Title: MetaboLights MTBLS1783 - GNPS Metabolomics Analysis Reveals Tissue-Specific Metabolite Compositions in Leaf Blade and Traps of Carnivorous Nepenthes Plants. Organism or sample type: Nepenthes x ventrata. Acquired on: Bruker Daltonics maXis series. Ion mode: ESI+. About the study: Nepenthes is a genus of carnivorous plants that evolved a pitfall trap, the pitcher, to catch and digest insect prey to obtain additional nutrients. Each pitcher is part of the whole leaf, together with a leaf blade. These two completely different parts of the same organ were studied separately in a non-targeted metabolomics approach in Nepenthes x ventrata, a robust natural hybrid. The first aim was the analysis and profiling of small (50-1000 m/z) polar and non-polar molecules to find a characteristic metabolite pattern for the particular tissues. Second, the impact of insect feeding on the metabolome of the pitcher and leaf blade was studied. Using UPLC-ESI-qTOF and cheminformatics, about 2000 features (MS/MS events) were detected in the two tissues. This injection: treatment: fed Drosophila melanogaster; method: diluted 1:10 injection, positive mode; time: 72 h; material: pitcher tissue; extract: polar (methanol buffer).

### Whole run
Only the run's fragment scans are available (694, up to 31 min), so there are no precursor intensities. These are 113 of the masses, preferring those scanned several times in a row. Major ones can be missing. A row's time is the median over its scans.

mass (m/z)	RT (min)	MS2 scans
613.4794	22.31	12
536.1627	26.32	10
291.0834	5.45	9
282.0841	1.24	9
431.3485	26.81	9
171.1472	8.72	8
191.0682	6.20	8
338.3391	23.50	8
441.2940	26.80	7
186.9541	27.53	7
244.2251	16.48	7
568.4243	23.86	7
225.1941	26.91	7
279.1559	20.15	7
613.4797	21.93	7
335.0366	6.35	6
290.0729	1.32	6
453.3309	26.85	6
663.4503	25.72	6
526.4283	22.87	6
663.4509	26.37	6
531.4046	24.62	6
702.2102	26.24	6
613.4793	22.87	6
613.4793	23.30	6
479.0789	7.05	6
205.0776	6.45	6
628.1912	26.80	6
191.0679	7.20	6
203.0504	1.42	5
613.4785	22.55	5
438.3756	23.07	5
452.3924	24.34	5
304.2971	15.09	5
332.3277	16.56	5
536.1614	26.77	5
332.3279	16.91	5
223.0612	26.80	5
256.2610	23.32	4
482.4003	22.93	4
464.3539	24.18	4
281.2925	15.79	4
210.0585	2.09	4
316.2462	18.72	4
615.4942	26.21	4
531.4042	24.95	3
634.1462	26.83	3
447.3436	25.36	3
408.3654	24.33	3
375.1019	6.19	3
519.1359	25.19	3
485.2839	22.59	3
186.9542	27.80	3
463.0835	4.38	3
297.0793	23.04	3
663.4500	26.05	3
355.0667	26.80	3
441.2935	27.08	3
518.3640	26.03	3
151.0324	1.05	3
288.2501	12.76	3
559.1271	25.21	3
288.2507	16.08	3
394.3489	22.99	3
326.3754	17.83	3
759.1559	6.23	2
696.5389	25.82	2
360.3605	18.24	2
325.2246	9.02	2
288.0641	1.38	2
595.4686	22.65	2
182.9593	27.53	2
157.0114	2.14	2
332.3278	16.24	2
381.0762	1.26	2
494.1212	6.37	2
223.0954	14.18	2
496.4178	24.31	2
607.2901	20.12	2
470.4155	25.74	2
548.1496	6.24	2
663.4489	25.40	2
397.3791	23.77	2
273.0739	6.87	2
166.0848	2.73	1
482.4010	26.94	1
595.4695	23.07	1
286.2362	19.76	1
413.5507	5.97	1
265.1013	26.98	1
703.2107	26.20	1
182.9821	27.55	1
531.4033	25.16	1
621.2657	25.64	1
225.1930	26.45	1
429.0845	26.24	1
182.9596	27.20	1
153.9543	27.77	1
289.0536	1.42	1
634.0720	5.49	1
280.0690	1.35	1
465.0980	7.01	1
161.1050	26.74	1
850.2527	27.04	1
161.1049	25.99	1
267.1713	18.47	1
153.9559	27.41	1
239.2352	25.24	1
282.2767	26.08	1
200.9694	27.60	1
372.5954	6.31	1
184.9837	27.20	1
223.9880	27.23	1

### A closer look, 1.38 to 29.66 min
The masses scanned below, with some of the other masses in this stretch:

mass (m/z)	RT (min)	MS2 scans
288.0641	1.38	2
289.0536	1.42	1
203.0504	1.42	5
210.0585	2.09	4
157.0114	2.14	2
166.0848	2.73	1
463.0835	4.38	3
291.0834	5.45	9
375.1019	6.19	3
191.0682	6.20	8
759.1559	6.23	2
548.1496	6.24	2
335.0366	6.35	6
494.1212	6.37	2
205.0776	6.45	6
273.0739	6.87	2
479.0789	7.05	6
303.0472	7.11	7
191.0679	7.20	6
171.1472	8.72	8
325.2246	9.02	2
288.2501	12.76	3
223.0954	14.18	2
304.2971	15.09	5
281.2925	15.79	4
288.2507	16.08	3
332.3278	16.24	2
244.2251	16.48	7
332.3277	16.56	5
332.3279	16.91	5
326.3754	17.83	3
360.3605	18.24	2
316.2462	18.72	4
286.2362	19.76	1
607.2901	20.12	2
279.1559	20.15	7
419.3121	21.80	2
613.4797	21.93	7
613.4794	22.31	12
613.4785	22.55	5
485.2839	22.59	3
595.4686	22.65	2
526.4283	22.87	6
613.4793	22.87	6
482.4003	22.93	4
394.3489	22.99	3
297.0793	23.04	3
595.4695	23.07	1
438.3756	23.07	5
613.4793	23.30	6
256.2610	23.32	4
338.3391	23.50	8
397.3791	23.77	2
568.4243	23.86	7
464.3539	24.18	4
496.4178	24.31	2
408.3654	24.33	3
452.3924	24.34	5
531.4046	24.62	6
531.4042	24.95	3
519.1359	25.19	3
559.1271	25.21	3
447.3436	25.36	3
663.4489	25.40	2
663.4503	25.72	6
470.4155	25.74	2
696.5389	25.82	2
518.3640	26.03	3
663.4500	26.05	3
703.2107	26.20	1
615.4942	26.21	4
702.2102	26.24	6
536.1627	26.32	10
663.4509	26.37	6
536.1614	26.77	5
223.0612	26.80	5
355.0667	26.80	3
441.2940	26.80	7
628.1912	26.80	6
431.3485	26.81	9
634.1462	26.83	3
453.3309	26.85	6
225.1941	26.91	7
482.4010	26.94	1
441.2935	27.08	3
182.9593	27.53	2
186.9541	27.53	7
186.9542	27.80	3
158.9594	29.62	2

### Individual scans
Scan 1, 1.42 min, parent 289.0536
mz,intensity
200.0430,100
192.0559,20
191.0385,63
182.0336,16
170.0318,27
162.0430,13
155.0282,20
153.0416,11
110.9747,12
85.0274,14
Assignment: Formula: undetermined. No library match.

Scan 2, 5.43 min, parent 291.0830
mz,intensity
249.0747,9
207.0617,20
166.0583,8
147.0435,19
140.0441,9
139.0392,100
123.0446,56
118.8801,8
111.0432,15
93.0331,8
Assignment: Likely epicatechin, Oc1cc(O)c2c(c1)OC(c1ccc(O)c(O)c1)C(O)C2 (C15H14O6, [M+H]+). Class: Flavonoids.
Annotated peaks: m/z 93.0331 C6H5O+; m/z 111.0432 C6H7O2+ (piece *c1ccc(O)c(O)c1); m/z 123.0446 C7H7O2+; m/z 139.0392 C7H7O3+; m/z 147.0435 C9H7O2+; m/z 249.0747 C13H13O5+
Possible structures for C15H14O6 [M+H]+ (probability): epicatechin, Oc1cc(O)c2c(c1)OC(c1ccc(O)c(O)c1)C(O)C2: 0.80; something else: 0.20

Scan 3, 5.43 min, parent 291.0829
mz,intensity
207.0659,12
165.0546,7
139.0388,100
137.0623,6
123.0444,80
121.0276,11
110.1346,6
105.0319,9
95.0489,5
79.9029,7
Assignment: Likely epicatechin, Oc1cc(O)c2c(c1)OC(c1ccc(O)c(O)c1)C(O)C2 (C15H14O6, [M+H]+).
Annotated peaks: m/z 95.0489 C6H7O+; m/z 121.0276 C7H5O2+; m/z 123.0444 C7H7O2+; m/z 139.0388 C7H7O3+; m/z 165.0546 C9H9O3+; m/z 207.0659 C11H11O4+
Possible structures for C15H14O6 [M+H]+ (probability): epicatechin, Oc1cc(O)c2c(c1)OC(c1ccc(O)c(O)c1)C(O)C2: 0.80; something else: 0.20

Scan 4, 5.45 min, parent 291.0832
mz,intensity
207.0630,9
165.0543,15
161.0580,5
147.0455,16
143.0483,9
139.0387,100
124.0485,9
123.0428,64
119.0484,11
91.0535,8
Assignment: Likely epicatechin, Oc1cc(O)c2c(c1)OC(c1ccc(O)c(O)c1)C(O)C2 (C15H14O6, [M+H]+). Class: Flavonoids.
Annotated peaks: m/z 91.0535 C7H7+ benzyl/tropylium; m/z 119.0484 C8H7O+; m/z 123.0428 C7H7O2+; m/z 139.0387 C7H7O3+; m/z 143.0483 C10H7O+; m/z 165.0543 C9H9O3+
Possible structures for C15H14O6 [M+H]+ (probability): epicatechin, Oc1cc(O)c2c(c1)OC(c1ccc(O)c(O)c1)C(O)C2: 0.81; something else: 0.19

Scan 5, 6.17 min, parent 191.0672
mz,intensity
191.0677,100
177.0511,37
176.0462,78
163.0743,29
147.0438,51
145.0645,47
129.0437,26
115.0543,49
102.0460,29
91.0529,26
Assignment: Tentative composition C9H12NaO3+.

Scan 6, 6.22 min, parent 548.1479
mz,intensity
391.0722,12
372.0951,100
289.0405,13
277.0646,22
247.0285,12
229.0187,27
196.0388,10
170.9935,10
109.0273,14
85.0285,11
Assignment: Small ions: 85.0285 C4H5O2+. Formula: undetermined. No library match.

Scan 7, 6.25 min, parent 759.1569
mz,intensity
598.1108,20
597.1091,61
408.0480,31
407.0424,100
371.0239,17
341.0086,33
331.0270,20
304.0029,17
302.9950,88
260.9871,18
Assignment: Mass differences fit C6H10O5 to 597.1091. Formula: undetermined. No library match.

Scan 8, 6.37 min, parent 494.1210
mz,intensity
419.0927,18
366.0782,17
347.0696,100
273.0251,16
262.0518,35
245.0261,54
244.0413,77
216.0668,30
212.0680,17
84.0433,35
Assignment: Likely formula C21H23N3O9S ([M+H]+, ion C21H24N3O9S+). Class: Carboxylic acids and derivatives.
Annotated peaks: m/z 84.0433 C4H6NO+; m/z 245.0261 C13H9O3S+; m/z 262.0518 C13H12NO3S+; m/z 347.0696 C16H15N2O5S+; m/z 366.0782 C20H16NO4S+; m/z 419.0927 C19H19N2O7S+
Possible structures for C21H23N3O9S [M+H]+ (probability): CC1=C(SCC(NC(=O)CCC(N)C(=O)O)C(=O)NCC(=O)O)C(=O)c2c(O)cccc2C1=O: 0.50; something else: 0.50

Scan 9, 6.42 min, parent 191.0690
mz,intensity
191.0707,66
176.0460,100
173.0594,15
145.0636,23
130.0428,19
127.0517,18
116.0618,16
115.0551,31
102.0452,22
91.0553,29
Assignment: Tentative composition C11H11O3+. This scan alone may not settle the call.
Annotated peaks: m/z 102.0452 C8H6+•; m/z 115.0551 C9H7+; m/z 116.0618 C9H8+•; m/z 145.0636 C10H9O+; m/z 173.0594 C11H9O2+; m/z 176.0460 C10H8O3+•; m/z 191.0707 C11H11O3+ precursor

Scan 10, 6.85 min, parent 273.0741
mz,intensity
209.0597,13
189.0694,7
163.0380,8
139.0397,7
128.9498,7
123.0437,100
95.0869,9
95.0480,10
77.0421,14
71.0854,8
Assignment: Tentative composition C15H13O5+.
Annotated peaks: m/z 95.0480 C6H7O+; m/z 123.0437 C7H7O2+; m/z 139.0397 C7H7O3+; m/z 163.0380 C9H7O3+; m/z 209.0597 C14H9O2+

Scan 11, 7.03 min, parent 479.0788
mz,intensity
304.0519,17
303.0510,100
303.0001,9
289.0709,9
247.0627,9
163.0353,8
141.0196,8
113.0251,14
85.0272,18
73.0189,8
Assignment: Tentatively Quercetin-3-O-glucuronide, O=C(O)C1OC(Oc2c(-c3ccc(O)c(O)c3)oc3cc(O)cc(O)c3c2=O)C(O)C(O)C1O or a related isomer (C21H18O13, [M+H]+). This scan alone may not settle the call.
Annotated peaks: m/z 85.0272 C4H5O2+; m/z 289.0709 C15H13O6+; m/z 303.0001 C10H7O11+; m/z 303.0510 C15H11O7+

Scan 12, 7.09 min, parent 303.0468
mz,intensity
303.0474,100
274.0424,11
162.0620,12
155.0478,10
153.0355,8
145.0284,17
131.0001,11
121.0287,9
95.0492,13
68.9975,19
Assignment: Tentative composition C13H12NaO7+.
Annotated peaks: m/z 68.9975 C3HO2+; m/z 95.0492 C6H7O+; m/z 121.0287 C7H5O2+; m/z 145.0284 C9H5O2+; m/z 155.0478 C11H7O+; m/z 274.0424 C12H11NaO6+•; m/z 303.0474 C13H12NaO7+ precursor

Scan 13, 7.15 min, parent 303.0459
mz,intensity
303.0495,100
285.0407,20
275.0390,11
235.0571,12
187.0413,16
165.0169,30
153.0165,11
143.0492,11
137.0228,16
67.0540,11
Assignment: Tentative composition C13H12NaO7+. This scan alone may not settle the call.

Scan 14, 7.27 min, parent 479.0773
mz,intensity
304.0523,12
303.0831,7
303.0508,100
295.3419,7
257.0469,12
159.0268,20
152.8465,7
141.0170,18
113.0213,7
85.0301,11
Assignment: Tentatively Quercetin-3-O-glucuronide, O=C(O)C1OC(Oc2c(-c3ccc(O)c(O)c3)oc3cc(O)cc(O)c3c2=O)C(O)C(O)C1O or a related isomer (C21H18O13, [M+H]+). This scan alone may not settle the call.
Annotated peaks: m/z 141.0170 C6H5O4+; m/z 303.0508 C15H11O7+

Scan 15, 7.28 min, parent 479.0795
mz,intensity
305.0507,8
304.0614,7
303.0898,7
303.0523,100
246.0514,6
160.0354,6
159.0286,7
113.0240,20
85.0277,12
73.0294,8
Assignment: [M+H]+ of C21H18O13; probably Quercetin-3-O-glucuronide, O=C(O)C1OC(Oc2c(-c3ccc(O)c(O)c3)oc3cc(O)cc(O)c3c2=O)C(O)C(O)C1O or a near isomer.

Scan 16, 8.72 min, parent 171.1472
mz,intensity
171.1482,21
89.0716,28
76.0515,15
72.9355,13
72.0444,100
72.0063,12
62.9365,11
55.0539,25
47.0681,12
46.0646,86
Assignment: Likely formula C9H18N2O ([M+H]+, ion C9H19N2O+). Class: Organic carbonic acids and derivatives. This scan alone may not settle the call.
Annotated peaks: m/z 46.0646 C2H8N+; m/z 55.0539 C4H7+; m/z 72.0444 C3H6NO+; m/z 89.0716 C3H9N2O+; m/z 171.1482 C9H19N2O+ precursor
Possible structures for C9H18N2O [M+H]+ (probability): 3-Cyclohexyl-1,1-dimethylurea, CN(C)C(=O)NC1CCCCC1: 0.35; something else: 0.65

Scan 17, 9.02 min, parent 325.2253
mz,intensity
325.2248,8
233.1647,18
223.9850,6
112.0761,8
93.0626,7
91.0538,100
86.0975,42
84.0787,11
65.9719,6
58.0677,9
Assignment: Ion formula C21H29N2O+; adduct and structure open. This scan alone may not settle the call.
Annotated peaks: m/z 91.0538 C7H7+; m/z 112.0761 C6H10NO+; m/z 233.1647 C14H21N2O+; m/z 325.2248 C21H29N2O+ precursor

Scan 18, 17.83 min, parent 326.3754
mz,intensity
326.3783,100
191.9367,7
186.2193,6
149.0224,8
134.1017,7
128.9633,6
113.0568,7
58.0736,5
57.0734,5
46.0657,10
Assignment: Tentative composition C22H48N+.

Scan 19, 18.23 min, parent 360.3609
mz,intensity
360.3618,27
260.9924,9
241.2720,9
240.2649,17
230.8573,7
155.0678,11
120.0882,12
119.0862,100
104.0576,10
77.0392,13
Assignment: Tentative composition C25H46N+. This scan alone may not settle the call.
Annotated peaks: m/z 77.0392 C6H5+; m/z 119.0862 C9H11+; m/z 360.3618 C25H46N+ precursor

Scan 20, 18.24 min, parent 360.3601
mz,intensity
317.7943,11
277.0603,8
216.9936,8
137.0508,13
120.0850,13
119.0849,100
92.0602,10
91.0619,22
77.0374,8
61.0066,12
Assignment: Tentative composition C25H46N+.
Annotated peaks: m/z 77.0374 C6H5+; m/z 119.0849 C9H11+

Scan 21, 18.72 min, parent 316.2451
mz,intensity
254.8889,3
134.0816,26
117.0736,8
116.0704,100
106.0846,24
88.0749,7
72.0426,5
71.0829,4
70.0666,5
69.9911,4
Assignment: Tentative composition C17H34NO4+. This scan alone may not settle the call.
Annotated peaks: m/z 88.0749 C4H10NO+; m/z 116.0704 C5H10NO2+; m/z 134.0816 C5H12NO3+

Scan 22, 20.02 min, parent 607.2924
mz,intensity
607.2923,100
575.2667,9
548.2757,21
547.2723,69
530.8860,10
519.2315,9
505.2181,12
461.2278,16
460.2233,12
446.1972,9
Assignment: Mass differences fit CH4O to 575.2667, C2H4O2 to 547.2723. Formula: undetermined. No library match.

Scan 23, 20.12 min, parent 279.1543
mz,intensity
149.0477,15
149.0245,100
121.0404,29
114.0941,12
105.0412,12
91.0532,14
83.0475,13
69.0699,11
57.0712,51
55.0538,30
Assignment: Ion formula C14H24NaO4+; adduct and structure open. This scan alone may not settle the call.

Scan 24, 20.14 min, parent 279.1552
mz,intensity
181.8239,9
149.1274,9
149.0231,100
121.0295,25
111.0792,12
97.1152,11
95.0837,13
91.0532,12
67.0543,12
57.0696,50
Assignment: Ion formula C14H24NaO4+; adduct and structure open. This scan alone may not settle the call.

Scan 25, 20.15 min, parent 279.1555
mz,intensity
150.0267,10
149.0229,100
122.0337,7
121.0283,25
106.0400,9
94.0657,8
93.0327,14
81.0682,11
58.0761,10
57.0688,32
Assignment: Likely formula C16H22O4 ([M+H]+, ion C16H23O4+). This scan alone may not settle the call.
Annotated peaks: m/z 57.0688 C4H9+; m/z 93.0327 C6H5O+; m/z 121.0283 C7H5O2+; m/z 149.0229 C8H5O3+
Possible structures for C16H22O4 [M+H]+ (probability): Dibutyl phthalate, CCCCOC(=O)c1ccccc1C(=O)OCCCC: 0.08; Diisobutyl phthalate, CC(C)COC(=O)c1ccccc1C(=O)OCC(C)C: 0.06; Butyl isobutyl phthalate, CCCCOC(=O)c1ccccc1C(=O)OCC(C)C: 0.04; Octyl hydrogen phthalate, CCCCCCCCOC(=O)c1ccccc1C(=O)O: 0.03; something else: 0.79

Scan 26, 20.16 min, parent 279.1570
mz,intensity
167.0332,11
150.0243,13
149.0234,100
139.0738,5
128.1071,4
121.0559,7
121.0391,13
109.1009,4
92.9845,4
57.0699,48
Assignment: Small ions: 57.0699 C4H9+. Tentative formulas, best first: C16H23O4+ 0.49. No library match.

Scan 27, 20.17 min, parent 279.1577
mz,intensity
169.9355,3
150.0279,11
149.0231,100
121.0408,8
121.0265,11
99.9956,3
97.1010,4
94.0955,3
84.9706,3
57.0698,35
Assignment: Likely formula C16H22O4 ([M+H]+, ion C16H23O4+). This scan alone may not settle the call.
Annotated peaks: m/z 57.0698 C4H9+; m/z 149.0231 C8H5O3+
Possible structures for C16H22O4 [M+H]+ (probability): Diisobutyl phthalate, CC(C)COC(=O)c1ccccc1C(=O)OCC(C)C: 0.20; O=C1CCC2(CC1)OOC1(O2)C2CC3CC(C2)CC1C3: 0.07; Dibutyl phthalate, CCCCOC(=O)c1ccccc1C(=O)OCCCC: 0.05; Octyl hydrogen phthalate, CCCCCCCCOC(=O)c1ccccc1C(=O)O: 0.03; something else: 0.65

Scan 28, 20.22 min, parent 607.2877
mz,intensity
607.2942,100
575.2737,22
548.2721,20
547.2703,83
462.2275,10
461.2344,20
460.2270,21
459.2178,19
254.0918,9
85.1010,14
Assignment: Mass differences fit C2H4O2 to 547.2703, C6H10O4 to 461.2344. Small ions: 85.1010 C6H13+. Formula: undetermined. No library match.

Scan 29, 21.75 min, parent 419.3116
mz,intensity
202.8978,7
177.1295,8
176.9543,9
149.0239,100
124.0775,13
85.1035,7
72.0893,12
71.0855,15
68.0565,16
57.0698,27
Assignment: Tentative composition C26H43O4+. This scan alone may not settle the call.
Annotated peaks: m/z 57.0698 C4H9+; m/z 71.0855 C5H11+; m/z 149.0239 C8H5O3+
Possible structures for C26H42O4 [M+H]+ (probability): Maxacalcitol, C=C1C(=CC=C2CCCC3(C)C2CCC3C(C)OCCC(C)(C)O)CC(O)CC1O: 0.08; Diisononyl phthalate, CC(C)CCCCCCOC(=O)c1ccccc1C(=O)OCCCCCCC(C)C: 0.03; something else: 0.89

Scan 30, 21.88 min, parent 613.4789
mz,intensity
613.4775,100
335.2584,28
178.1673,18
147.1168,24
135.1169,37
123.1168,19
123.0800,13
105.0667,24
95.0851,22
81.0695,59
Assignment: Tentative composition C39H65O5+. This scan alone may not settle the call.
Annotated peaks: m/z 81.0695 C6H9+; m/z 95.0851 C7H11+; m/z 123.0800 C8H11O+; m/z 123.1168 C9H15+; m/z 135.1169 C10H15+; m/z 147.1168 C11H15+; m/z 335.2584 C21H35O3+; m/z 613.4775 C39H65O5+ precursor

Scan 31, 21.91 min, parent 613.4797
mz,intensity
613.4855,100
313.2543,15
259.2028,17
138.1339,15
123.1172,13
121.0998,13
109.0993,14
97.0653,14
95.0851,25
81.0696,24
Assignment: Tentative composition C39H65O5+.

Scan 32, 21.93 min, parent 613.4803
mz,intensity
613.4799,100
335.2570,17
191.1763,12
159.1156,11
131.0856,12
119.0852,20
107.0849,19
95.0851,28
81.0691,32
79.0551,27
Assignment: Tentative composition C39H65O5+.
Annotated peaks: m/z 79.0551 C6H7+; m/z 81.0691 C6H9+; m/z 95.0851 C7H11+; m/z 107.0849 C8H11+; m/z 119.0852 C9H11+; m/z 131.0856 C10H11+; m/z 159.1156 C12H15+; m/z 335.2570 C21H35O3+; m/z 613.4799 C39H65O5+ precursor

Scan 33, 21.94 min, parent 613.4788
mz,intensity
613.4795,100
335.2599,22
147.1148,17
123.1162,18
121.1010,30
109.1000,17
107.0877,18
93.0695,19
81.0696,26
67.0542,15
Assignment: Tentative composition C39H65O5+.

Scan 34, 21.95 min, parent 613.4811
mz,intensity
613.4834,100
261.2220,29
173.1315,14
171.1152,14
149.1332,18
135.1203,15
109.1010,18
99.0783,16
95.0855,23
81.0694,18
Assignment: Tentative composition C39H65O5+.
Annotated peaks: m/z 81.0694 C6H9+; m/z 95.0855 C7H11+; m/z 109.1010 C8H13+; m/z 149.1332 C11H17+; m/z 171.1152 C13H15+; m/z 173.1315 C13H17+; m/z 261.2220 C18H29O+; m/z 613.4834 C39H65O5+ precursor

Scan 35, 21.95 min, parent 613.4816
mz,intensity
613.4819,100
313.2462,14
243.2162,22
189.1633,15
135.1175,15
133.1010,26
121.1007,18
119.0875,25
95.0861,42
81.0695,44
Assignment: Tentative composition C39H65O5+.

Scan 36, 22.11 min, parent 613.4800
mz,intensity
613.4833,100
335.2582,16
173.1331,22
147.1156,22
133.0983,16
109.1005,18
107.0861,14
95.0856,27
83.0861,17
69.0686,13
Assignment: Tentative composition C39H65O5+.
Annotated peaks: m/z 69.0686 C5H9+; m/z 83.0861 C6H11+; m/z 95.0856 C7H11+; m/z 107.0861 C8H11+; m/z 109.1005 C8H13+; m/z 147.1156 C11H15+; m/z 173.1331 C13H17+; m/z 335.2582 C21H35O3+; m/z 613.4833 C39H65O5+ precursor

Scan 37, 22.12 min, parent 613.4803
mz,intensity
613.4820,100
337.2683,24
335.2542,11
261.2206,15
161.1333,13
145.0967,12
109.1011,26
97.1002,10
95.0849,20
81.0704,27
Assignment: Tentative composition C39H65O5+.
Annotated peaks: m/z 81.0704 C6H9+; m/z 95.0849 C7H11+; m/z 97.1002 C7H13+; m/z 109.1011 C8H13+; m/z 161.1333 C12H17+; m/z 261.2206 C18H29O+; m/z 613.4820 C39H65O5+ precursor

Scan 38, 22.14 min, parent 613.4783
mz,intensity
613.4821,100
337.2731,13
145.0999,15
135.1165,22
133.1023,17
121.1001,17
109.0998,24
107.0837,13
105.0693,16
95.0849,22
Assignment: Tentative composition C39H65O5+.
Annotated peaks: m/z 95.0849 C7H11+; m/z 105.0693 C8H9+; m/z 109.0998 C8H13+; m/z 121.1001 C9H13+; m/z 135.1165 C10H15+; m/z 145.0999 C11H13+; m/z 337.2731 C21H37O3+; m/z 613.4821 C39H65O5+ precursor

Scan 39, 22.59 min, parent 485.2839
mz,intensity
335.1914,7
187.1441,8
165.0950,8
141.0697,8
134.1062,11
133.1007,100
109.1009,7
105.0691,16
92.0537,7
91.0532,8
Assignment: Small ions: 141.0697 C11H9+, 133.1007 C10H13+, 109.1009 C8H13+. Formula: undetermined. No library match.

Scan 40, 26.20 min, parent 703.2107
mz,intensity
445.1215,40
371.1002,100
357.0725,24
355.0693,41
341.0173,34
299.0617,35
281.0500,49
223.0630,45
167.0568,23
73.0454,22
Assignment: Formula: undetermined. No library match.

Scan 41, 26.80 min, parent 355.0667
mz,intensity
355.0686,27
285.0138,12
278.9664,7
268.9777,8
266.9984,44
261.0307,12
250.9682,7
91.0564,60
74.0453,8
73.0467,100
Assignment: Likely siloxane background ion.

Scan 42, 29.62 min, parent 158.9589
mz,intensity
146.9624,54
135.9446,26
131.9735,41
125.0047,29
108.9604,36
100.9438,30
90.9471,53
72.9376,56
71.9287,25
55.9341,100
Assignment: Likely inorganic or metal-containing ion.

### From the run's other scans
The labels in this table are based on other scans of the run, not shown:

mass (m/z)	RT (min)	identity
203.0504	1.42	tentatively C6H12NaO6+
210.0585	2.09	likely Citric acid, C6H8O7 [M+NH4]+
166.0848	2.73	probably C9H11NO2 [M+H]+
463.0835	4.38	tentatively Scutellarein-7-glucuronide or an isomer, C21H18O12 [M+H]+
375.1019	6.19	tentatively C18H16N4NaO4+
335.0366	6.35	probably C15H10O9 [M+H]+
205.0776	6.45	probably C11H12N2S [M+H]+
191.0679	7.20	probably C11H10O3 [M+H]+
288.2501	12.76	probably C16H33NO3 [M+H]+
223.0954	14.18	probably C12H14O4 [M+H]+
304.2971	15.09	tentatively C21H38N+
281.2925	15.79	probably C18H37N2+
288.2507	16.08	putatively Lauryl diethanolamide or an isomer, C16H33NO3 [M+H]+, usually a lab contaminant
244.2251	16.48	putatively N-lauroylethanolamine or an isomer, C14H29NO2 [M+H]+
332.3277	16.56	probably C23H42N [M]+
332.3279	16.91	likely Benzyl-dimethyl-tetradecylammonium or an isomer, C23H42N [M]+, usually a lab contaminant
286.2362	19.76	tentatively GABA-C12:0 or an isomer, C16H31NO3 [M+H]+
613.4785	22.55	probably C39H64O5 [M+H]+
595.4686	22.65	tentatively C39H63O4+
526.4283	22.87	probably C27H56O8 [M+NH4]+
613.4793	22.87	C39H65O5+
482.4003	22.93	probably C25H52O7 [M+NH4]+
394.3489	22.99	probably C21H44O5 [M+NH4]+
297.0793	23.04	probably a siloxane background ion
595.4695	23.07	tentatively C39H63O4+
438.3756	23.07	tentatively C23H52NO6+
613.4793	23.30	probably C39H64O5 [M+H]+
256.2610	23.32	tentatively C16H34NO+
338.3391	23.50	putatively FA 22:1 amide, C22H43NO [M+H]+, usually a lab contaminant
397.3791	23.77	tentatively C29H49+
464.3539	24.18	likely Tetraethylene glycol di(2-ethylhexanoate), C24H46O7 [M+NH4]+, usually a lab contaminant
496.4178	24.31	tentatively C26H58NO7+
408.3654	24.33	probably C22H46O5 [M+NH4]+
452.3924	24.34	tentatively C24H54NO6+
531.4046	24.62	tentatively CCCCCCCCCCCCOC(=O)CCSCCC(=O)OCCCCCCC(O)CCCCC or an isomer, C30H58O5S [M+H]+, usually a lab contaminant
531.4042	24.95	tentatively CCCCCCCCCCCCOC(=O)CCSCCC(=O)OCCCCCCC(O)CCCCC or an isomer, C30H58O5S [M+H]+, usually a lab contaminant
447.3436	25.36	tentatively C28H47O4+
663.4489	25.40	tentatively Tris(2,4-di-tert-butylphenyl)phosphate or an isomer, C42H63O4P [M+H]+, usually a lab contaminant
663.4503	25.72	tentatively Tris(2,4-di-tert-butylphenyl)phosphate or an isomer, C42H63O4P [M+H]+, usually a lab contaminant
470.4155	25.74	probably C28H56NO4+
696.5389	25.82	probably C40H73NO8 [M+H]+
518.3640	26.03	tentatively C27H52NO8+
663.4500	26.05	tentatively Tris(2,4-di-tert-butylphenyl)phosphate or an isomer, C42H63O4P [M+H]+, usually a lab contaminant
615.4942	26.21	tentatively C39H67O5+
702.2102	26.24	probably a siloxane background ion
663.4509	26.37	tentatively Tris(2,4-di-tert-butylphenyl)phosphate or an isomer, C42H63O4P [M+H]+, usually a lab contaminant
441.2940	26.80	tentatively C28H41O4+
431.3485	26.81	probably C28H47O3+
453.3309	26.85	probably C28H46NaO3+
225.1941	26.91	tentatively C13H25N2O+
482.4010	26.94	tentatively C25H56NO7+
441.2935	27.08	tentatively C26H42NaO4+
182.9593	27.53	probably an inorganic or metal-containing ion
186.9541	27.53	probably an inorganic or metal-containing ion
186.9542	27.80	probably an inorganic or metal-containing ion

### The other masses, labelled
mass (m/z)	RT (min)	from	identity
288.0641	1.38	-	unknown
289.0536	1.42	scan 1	unknown
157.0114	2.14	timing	probably [M+H-2H2O]+ of the molecule that gives 210.0585 (likely Citric acid)
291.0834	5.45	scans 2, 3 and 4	likely epicatechin, C15H14O6 [M+H]+
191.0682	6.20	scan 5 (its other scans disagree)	tentatively C9H12NaO3+
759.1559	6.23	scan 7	unknown
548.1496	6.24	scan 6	unknown
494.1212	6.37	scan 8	probably C21H23N3O9S [M+H]+
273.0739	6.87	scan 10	tentatively C15H13O5+
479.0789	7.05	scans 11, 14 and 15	likely Quercetin-3-O-glucuronide or an isomer, C21H18O13 [M+H]+
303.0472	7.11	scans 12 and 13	tentatively C13H12NaO7+
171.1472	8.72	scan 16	probably C9H18N2O [M+H]+
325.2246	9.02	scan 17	probably C21H29N2O+
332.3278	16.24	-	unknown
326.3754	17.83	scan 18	tentatively C22H48N+
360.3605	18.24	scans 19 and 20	tentatively C25H46N+
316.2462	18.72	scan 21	tentatively C17H34NO4+
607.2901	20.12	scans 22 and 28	unknown
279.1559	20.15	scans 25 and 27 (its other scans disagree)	probably C16H22O4 [M+H]+
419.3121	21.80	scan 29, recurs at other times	tentatively C26H43O4+ (perhaps background, or a peak's tail)
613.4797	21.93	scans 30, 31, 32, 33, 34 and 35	tentatively C39H65O5+
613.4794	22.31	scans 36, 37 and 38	tentatively C39H65O5+
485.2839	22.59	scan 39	unknown
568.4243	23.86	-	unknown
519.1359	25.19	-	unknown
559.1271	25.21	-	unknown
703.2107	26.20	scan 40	unknown
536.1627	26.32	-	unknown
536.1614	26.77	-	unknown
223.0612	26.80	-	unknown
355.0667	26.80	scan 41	probably a siloxane background ion
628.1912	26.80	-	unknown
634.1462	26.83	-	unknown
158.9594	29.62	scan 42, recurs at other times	probably an inorganic or metal-containing ion (perhaps background, or a peak's tail)

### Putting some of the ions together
- At 2.09 min, 2 masses probably come from one molecule, likely Citric acid (C6H8O7): 210.0585 [M+NH4]+ and 157.0114 [M+H-2H2O]+.